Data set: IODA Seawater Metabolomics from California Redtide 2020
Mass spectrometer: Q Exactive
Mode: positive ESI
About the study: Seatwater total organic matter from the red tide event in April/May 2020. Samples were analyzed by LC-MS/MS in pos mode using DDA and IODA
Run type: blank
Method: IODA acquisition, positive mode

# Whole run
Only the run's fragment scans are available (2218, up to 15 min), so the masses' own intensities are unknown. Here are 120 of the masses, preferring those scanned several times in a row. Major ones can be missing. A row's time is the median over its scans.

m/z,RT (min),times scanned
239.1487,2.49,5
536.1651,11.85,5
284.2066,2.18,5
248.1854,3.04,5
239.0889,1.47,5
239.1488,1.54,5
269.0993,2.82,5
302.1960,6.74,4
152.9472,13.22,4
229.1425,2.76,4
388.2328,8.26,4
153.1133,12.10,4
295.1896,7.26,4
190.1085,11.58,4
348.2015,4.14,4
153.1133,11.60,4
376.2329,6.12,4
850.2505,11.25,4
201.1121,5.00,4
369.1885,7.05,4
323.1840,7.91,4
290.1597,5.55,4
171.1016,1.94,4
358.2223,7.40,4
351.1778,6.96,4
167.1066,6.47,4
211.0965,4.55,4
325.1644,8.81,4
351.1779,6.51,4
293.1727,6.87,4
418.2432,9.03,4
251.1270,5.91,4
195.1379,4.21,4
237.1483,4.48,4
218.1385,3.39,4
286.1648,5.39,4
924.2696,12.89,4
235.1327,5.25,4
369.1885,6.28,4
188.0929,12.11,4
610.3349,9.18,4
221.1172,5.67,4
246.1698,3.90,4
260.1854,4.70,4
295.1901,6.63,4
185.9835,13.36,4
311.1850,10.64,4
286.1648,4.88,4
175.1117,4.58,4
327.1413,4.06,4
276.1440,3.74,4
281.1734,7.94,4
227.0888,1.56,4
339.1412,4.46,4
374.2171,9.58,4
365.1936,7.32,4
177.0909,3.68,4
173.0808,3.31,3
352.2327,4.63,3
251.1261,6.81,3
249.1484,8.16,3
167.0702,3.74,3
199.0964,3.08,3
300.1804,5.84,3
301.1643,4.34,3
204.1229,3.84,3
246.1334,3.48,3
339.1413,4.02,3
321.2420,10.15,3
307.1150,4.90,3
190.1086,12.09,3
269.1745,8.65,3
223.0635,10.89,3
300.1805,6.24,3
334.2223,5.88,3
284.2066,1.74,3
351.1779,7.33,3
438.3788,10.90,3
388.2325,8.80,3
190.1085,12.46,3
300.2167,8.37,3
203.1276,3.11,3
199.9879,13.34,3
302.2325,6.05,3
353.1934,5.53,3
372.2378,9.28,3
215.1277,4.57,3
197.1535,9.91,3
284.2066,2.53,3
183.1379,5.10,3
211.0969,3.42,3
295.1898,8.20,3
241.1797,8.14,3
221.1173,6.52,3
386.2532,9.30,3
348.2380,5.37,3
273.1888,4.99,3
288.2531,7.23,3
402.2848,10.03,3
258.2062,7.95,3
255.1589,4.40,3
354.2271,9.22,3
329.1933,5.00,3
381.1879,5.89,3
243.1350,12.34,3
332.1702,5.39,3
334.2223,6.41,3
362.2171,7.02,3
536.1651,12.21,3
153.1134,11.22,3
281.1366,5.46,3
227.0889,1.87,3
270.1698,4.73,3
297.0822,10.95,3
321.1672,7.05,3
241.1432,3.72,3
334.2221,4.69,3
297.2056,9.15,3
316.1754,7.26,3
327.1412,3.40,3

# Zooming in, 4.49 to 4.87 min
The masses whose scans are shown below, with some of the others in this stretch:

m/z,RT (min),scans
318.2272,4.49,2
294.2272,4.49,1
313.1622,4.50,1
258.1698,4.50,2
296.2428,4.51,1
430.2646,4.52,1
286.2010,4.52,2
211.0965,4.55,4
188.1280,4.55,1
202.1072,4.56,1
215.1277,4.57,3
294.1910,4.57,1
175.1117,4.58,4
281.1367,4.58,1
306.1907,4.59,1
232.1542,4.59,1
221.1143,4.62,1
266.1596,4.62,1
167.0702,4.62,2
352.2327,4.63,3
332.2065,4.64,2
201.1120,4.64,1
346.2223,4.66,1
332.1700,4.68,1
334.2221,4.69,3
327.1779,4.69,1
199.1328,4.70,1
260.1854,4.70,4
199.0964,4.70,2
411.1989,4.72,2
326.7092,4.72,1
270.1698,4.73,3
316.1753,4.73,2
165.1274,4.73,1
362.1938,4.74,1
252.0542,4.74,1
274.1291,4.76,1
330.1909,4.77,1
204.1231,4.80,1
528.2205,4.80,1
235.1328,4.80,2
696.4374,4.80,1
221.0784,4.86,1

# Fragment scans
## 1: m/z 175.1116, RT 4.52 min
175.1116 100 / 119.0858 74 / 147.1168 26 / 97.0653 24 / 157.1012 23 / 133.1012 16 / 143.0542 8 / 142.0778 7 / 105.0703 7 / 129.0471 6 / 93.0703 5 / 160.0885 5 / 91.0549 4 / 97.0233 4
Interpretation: Composition C12H15O+; not identified further.
Peak assignments:
175.1116 = C12H15O+ (precursor)
157.1012 = C12H13+ loss of H2O
147.1168 = C11H15+ loss of CO
133.1012 = C10H13+ loss of C2H2O
119.0858 = C9H11+ loss of C3H4O
105.0703 = C8H9+ loss of C4H6O
97.0653 = C6H9O+ loss of C6H6
93.0703 = C7H9+ loss of C5H6O
91.0549 = C7H7+ loss of C5H8O

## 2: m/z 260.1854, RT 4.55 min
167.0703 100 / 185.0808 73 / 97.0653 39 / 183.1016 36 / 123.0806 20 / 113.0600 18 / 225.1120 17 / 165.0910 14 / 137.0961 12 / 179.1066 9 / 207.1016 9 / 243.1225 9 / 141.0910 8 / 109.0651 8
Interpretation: Ion C13H26NO4+, likely [M+NH4]+ of C13H22O4; structure open. Some main peaks are unassigned, so the spectrum may be mixed.

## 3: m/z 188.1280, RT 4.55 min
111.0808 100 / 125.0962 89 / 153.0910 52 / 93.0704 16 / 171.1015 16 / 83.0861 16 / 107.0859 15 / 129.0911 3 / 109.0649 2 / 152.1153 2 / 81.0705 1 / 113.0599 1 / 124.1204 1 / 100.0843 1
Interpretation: Composition C9H18NO3+; not identified further. Likely class: Lactones.
Peak assignments:
171.1015 = C9H15O3+ loss of NH3
153.0910 = C9H13O2+ loss of H2O + NH3
125.0962 = C8H13O+ loss of CH5NO2
111.0808 = C7H11O+ loss of C2H7NO2
107.0859 = C8H11+
93.0704 = C7H9+
83.0861 = C6H11+

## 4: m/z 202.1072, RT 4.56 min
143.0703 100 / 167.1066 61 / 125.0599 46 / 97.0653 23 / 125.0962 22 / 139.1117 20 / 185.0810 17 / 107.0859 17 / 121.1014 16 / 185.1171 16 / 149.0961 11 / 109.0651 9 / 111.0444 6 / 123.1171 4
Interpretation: Ion C9H16NO4+, likely [M+NH4]+ of C9H12O4; structure open.
Peak assignments:
185.0810 = C9H13O4+ loss of NH3
143.0703 = C7H11O3+ loss of C2H5NO
125.0962 = C8H13O+ loss of CH3NO3
125.0599 = C7H9O2+ loss of C2H7NO2
111.0444 = C6H7O2+ loss of C3H9NO2
109.0651 = C7H9O+ loss of C2H7NO3
107.0859 = C8H11+ loss of CH5NO4
97.0653 = C6H9O+

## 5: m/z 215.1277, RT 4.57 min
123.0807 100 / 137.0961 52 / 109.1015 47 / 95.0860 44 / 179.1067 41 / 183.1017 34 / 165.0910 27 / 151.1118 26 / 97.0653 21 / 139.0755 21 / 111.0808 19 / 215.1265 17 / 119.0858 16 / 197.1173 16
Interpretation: Composition C11H19O4+; not identified further.
Peak assignments:
215.1265 = C11H19O4+ (precursor)
197.1173 = C11H17O3+ loss of H2O
183.1017 = C10H15O3+ loss of CH4O
179.1067 = C11H15O2+ loss of 2 H2O
165.0910 = C10H13O2+
151.1118 = C10H15O+ loss of CH2O2 + H2O
119.0858 = C9H11+
111.0808 = C7H11O+
109.1015 = C8H13+
97.0653 = C6H9O+
95.0860 = C7H11+

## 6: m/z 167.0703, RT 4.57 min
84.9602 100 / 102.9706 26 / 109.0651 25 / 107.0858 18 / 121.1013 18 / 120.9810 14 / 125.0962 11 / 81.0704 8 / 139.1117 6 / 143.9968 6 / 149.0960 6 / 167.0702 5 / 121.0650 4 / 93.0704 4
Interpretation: Ion C9H11O3+, likely [M+H]+ of C9H10O3; structure open. Some main peaks are unassigned, so the spectrum may be mixed.

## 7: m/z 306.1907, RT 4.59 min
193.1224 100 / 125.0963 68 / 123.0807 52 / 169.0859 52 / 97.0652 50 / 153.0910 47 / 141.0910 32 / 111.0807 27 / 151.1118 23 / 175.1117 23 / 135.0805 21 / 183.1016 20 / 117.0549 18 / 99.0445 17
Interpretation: Ion C14H28NO6+, likely [M+NH4]+ of C14H24O6; structure open.
Peak assignments:
193.1224 = C12H17O2+
175.1117 = C12H15O+
153.0910 = C9H13O2+
151.1118 = C10H15O+
141.0910 = C8H13O2+
135.0805 = C9H11O+
125.0963 = C8H13O+
117.0549 = C5H9O3+
111.0807 = C7H11O+
99.0445 = C5H7O2+
97.0652 = C6H9O+

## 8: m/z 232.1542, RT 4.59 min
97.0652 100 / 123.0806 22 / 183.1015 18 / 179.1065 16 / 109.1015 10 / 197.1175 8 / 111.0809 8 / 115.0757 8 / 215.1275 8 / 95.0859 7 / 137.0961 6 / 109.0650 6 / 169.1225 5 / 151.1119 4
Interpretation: Composition C11H22NO4+; not identified further.
Peak assignments:
215.1275 = C11H19O4+ loss of NH3
197.1175 = C11H17O3+ loss of H2O + NH3
183.1015 = C10H15O3+
179.1065 = C11H15O2+ loss of 2 H2O + NH3
169.1225 = C10H17O2+ loss of CH5NO2
151.1119 = C10H15O+
115.0757 = C6H11O2+
111.0809 = C7H11O+
109.1015 = C8H13+
109.0650 = C7H9O+
97.0652 = C6H9O+
95.0859 = C7H11+

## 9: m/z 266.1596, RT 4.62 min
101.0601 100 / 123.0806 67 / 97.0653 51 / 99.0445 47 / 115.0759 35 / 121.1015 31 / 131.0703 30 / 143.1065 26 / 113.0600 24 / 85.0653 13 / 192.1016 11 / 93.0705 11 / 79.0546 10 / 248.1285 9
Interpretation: Tentative composition C11H24NO6+.
Peak assignments:
143.1065 = C8H15O2+
131.0703 = C6H11O3+
115.0759 = C6H11O2+
113.0600 = C6H9O2+
101.0601 = C5H9O2+
99.0445 = C5H7O2+
97.0653 = C6H9O+
93.0705 = C7H9+
85.0653 = C5H9O+
79.0546 = C6H7+
Structure candidates for C11H20O6 [M+NH4]+, most likely first:
ascr#9, CC(CCC(=O)O)OC1OC(C)C(O)CC1O (13%)
none of these (87%)

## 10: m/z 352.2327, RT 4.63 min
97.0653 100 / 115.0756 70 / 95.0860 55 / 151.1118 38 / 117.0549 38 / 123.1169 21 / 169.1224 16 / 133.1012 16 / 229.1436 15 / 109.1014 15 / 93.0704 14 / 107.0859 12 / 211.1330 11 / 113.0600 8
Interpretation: Ion C16H34NO7+, likely [M+NH4]+ of C16H30O7; structure open.
Peak assignments:
169.1224 = C10H17O2+
151.1118 = C10H15O+
133.1012 = C10H13+
123.1169 = C9H15+
117.0549 = C5H9O3+
115.0756 = C6H11O2+
113.0600 = C6H9O2+
109.1014 = C8H13+
107.0859 = C8H11+
97.0653 = C6H9O+
95.0860 = C7H11+
93.0704 = C7H9+

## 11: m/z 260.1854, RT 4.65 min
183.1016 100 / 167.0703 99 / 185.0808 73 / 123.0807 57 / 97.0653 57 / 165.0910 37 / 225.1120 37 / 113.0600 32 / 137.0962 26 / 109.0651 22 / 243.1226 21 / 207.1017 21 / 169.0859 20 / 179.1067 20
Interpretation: Ion C13H26NO4+, likely [M+NH4]+ of C13H22O4; structure open.
Peak assignments:
183.1016 = C10H15O3+
179.1067 = C11H15O2+
165.0910 = C10H13O2+
113.0600 = C6H9O2+
109.0651 = C7H9O+
97.0653 = C6H9O+

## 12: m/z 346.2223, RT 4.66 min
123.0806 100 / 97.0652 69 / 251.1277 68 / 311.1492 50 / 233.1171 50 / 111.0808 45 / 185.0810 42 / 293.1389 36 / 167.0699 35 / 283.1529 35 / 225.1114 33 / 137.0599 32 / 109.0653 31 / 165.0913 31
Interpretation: Ion C17H32NO6+, likely [M+NH4]+ of C17H28O6; structure open.
Peak assignments:
251.1277 = C14H19O4+
233.1171 = C14H17O3+
185.0810 = C9H13O4+
167.0699 = C9H11O3+
165.0913 = C10H13O2+
137.0599 = C8H9O2+
111.0808 = C7H11O+
109.0653 = C7H9O+
97.0652 = C6H9O+

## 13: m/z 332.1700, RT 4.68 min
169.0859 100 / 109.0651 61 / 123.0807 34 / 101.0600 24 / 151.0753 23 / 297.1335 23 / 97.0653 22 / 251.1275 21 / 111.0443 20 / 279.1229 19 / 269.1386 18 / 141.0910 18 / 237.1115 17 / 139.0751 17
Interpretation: Ion C15H26NO7+, likely [M+NH4]+ of C15H22O7; structure open.
Peak assignments:
297.1335 = C15H21O6+ loss of H2O + NH3
279.1229 = C15H19O5+ loss of 2 H2O + NH3
269.1386 = C14H21O5+ loss of CH5NO2
251.1275 = C14H19O4+
169.0859 = C9H13O3+
151.0753 = C9H11O2+
141.0910 = C8H13O2+
111.0443 = C6H7O2+
109.0651 = C7H9O+
101.0600 = C5H9O2+
97.0653 = C6H9O+

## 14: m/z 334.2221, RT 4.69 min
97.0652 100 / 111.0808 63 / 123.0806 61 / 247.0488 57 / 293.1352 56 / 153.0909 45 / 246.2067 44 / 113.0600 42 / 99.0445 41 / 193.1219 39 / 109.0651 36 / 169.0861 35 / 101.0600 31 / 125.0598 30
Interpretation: Tentative composition C16H32NO6+.
Peak assignments:
246.2067 = C13H28NO3+ loss of C3H4O3
169.0861 = C9H13O3+
153.0909 = C9H13O2+
125.0598 = C7H9O2+
113.0600 = C6H9O2+
111.0808 = C7H11O+
109.0651 = C7H9O+
101.0600 = C5H9O2+
99.0445 = C5H7O2+
97.0652 = C6H9O+

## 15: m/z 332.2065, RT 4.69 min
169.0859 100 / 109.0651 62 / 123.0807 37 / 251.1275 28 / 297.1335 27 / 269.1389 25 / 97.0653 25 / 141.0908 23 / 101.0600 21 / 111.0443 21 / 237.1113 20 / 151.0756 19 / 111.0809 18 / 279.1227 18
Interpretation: Tentative composition C16H30NO6+.
Peak assignments:
269.1389 = C14H21O5+
251.1275 = C14H19O4+
169.0859 = C9H13O3+
151.0756 = C9H11O2+
141.0908 = C8H13O2+
111.0809 = C7H11O+
111.0443 = C6H7O2+
109.0651 = C7H9O+
101.0600 = C5H9O2+
97.0653 = C6H9O+

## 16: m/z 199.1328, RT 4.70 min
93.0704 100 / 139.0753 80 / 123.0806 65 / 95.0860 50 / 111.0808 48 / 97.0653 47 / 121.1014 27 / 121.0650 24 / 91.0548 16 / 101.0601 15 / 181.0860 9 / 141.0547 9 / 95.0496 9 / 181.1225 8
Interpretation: Ion C11H19O3+, likely [M+H]+ of C11H18O3; structure open.
Peak assignments:
181.1225 = C11H17O2+ loss of H2O
141.0547 = C7H9O3+ loss of C4H10
121.0650 = C8H9O+
111.0808 = C7H11O+ loss of C4H8O2
101.0601 = C5H9O2+ loss of C6H10O
97.0653 = C6H9O+
95.0860 = C7H11+
95.0496 = C6H7O+
93.0704 = C7H9+
91.0548 = C7H7+

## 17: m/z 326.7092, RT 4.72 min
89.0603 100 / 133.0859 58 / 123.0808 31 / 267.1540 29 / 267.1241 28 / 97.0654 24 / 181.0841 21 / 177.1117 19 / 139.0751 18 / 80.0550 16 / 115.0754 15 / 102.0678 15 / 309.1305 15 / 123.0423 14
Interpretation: By mass alone: 97.0654 C6H9O+, 89.0603 C4H9O2+. No confident formula. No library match.

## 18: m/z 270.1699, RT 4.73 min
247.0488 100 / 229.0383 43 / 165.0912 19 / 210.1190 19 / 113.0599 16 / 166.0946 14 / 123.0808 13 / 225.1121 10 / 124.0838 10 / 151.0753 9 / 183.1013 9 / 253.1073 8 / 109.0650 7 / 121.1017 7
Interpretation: Tentative composition C14H24NO4+. Some main peaks are unassigned, so the spectrum may be mixed.

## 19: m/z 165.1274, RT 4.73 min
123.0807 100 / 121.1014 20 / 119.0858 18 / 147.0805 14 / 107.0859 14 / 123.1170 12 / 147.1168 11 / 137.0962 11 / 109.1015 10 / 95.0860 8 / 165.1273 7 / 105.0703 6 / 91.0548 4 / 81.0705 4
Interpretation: Composition C11H17O+; not identified further.
Peak assignments:
165.1273 = C11H17O+ (precursor)
147.1168 = C11H15+ loss of H2O
123.1170 = C9H15+ loss of C2H2O
119.0858 = C9H11+ loss of C2H6O
109.1015 = C8H13+ loss of C3H4O
107.0859 = C8H11+ loss of C3H6O
105.0703 = C8H9+ loss of C3H8O
95.0860 = C7H11+ loss of C4H6O
91.0548 = C7H7+ loss of C4H10O

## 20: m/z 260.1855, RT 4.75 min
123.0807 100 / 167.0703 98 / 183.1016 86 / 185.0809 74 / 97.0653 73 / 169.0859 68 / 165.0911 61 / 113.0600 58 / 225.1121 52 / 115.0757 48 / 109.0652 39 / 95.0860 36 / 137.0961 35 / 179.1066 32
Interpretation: Ion C13H26NO4+, likely [M+NH4]+ of C13H22O4; structure open.
Peak assignments:
183.1016 = C10H15O3+
179.1066 = C11H15O2+
165.0911 = C10H13O2+
115.0757 = C6H11O2+
113.0600 = C6H9O2+
109.0652 = C7H9O+
97.0653 = C6H9O+
95.0860 = C7H11+

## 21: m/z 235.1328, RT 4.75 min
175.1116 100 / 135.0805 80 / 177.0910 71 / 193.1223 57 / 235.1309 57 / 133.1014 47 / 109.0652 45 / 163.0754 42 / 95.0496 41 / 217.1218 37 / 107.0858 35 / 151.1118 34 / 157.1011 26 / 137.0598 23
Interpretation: Composition C14H19O3+; not identified further.
Peak assignments:
235.1309 = C14H19O3+ (precursor)
193.1223 = C12H17O2+ loss of C2H2O
177.0910 = C11H13O2+ loss of C3H6O
175.1116 = C12H15O+ loss of C2H4O2
163.0754 = C10H11O2+ loss of C4H8O
157.1011 = C12H13+ loss of C2H6O3
151.1118 = C10H15O+ loss of C4H4O2
137.0598 = C8H9O2+ loss of C6H10O
135.0805 = C9H11O+
133.1014 = C10H13+
109.0652 = C7H9O+
107.0858 = C8H11+
95.0496 = C6H7O+

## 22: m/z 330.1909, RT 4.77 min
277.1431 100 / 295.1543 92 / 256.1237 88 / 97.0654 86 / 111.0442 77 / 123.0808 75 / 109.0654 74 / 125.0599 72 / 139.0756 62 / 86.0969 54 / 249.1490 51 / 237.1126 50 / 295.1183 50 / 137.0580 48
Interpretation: Composition C16H28NO6+; not identified further.
Peak assignments:
295.1543 = C16H23O5+ loss of H2O + NH3
277.1431 = C16H21O4+ loss of 2 H2O + NH3
249.1490 = C15H21O3+
237.1126 = C13H17O4+
125.0599 = C7H9O2+
111.0442 = C6H7O2+
109.0654 = C7H9O+
97.0654 = C6H9O+

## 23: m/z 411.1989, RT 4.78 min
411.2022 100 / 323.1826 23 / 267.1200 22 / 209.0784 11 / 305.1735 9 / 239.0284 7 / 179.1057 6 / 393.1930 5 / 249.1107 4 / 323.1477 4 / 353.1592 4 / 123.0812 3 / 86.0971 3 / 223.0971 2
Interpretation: By mass alone: 86.0971 C5H12N+. No confident formula. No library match.

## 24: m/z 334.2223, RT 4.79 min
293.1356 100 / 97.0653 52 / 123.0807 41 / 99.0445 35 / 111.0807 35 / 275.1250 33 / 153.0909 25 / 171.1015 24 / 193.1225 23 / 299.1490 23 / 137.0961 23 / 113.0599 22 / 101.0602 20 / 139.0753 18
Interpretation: Tentative composition C16H32NO6+.
Peak assignments:
171.1015 = C9H15O3+
153.0909 = C9H13O2+
113.0599 = C6H9O2+
111.0807 = C7H11O+
101.0602 = C5H9O2+
99.0445 = C5H7O2+
97.0653 = C6H9O+

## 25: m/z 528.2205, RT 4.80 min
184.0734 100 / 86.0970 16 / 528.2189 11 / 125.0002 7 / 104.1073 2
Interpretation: Tentative composition C21H39NO12P+.
Peak assignments:
528.2189 = C21H39NO12P+ (precursor)
184.0734 = C5H15NO4P+
125.0002 = C2H6O4P+
86.0970 = C5H12N+

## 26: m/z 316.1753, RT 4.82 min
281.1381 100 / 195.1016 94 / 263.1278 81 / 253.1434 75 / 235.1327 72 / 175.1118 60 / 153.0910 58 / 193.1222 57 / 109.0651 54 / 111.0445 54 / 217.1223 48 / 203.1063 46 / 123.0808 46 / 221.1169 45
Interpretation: Composition C15H26NO6+; not identified further.
Peak assignments:
281.1381 = C15H21O5+ loss of H2O + NH3
263.1278 = C15H19O4+ loss of 2 H2O + NH3
253.1434 = C14H21O4+ loss of CH5NO2
235.1327 = C14H19O3+
221.1169 = C13H17O3+
217.1223 = C14H17O2+
203.1063 = C13H15O2+
195.1016 = C11H15O3+
193.1222 = C12H17O2+
175.1118 = C12H15O+
153.0910 = C9H13O2+
111.0445 = C6H7O2+
109.0651 = C7H9O+

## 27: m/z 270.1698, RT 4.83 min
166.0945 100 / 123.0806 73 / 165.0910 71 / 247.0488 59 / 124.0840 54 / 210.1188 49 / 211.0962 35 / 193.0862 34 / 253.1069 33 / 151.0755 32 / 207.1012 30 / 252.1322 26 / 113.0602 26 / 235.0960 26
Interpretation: Tentative composition C14H24NO4+.
Peak assignments:
211.0962 = C11H15O4+ loss of C3H9N
207.1012 = C12H15O3+
193.0862 = C11H13O3+
165.0910 = C10H13O2+
151.0755 = C9H11O2+
113.0602 = C6H9O2+

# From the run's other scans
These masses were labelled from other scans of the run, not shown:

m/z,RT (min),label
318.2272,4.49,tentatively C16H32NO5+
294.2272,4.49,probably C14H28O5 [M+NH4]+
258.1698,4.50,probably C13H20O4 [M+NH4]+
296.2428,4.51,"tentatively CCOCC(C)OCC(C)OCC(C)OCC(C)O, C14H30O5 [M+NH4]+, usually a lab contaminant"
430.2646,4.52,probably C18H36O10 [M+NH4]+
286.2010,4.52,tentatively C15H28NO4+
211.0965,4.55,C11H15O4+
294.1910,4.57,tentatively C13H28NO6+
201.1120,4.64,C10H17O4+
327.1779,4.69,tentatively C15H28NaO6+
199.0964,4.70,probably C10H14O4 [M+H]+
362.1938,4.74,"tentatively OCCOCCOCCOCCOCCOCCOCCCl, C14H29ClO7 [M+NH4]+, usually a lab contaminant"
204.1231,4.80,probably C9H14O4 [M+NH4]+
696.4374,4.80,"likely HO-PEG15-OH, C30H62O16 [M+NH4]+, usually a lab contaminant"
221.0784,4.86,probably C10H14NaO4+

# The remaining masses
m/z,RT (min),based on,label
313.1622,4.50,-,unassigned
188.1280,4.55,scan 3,C9H18NO3+
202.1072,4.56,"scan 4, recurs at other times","probably C9H12O4 [M+NH4]+ (perhaps background, or a peak's tail)"
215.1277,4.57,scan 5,C11H19O4+
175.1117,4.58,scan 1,C12H15O+
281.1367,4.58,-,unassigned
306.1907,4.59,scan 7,probably C14H24O6 [M+NH4]+
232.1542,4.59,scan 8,C11H22NO4+
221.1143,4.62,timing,probably [M+Na]+ of the molecule that gives 199.1328 (C11H18O3)
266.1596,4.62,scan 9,tentatively C11H24NO6+
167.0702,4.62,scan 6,probably C9H10O3 [M+H]+ (the spectrum may be mixed)
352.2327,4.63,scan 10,probably C16H30O7 [M+NH4]+
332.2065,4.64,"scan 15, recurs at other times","tentatively C16H30NO6+ (perhaps background, or a peak's tail)"
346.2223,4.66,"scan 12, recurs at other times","probably C17H28O6 [M+NH4]+ (perhaps background, or a peak's tail)"
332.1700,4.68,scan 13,probably C15H22O7 [M+NH4]+
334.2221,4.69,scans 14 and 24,tentatively C16H32NO6+
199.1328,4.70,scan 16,probably C11H18O3 [M+H]+
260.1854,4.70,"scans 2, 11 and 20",probably C13H22O4 [M+NH4]+ (the spectrum may be mixed)
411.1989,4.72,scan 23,unassigned
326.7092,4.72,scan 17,unassigned
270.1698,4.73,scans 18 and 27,tentatively C14H24NO4+ (the spectrum may be mixed)
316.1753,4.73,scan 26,C15H26NO6+
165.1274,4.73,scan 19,C11H17O+
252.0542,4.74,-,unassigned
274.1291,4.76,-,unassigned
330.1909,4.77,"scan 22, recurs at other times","C16H28NO6+ (perhaps background, or a peak's tail)"
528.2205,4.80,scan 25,tentatively C21H39NO12P+
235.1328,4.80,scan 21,C14H19O3+

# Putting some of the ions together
- At 4.70 min, 2 masses probably come from one molecule, C11H18O3: 199.1328 [M+H]+ and 221.1143 [M+Na]+.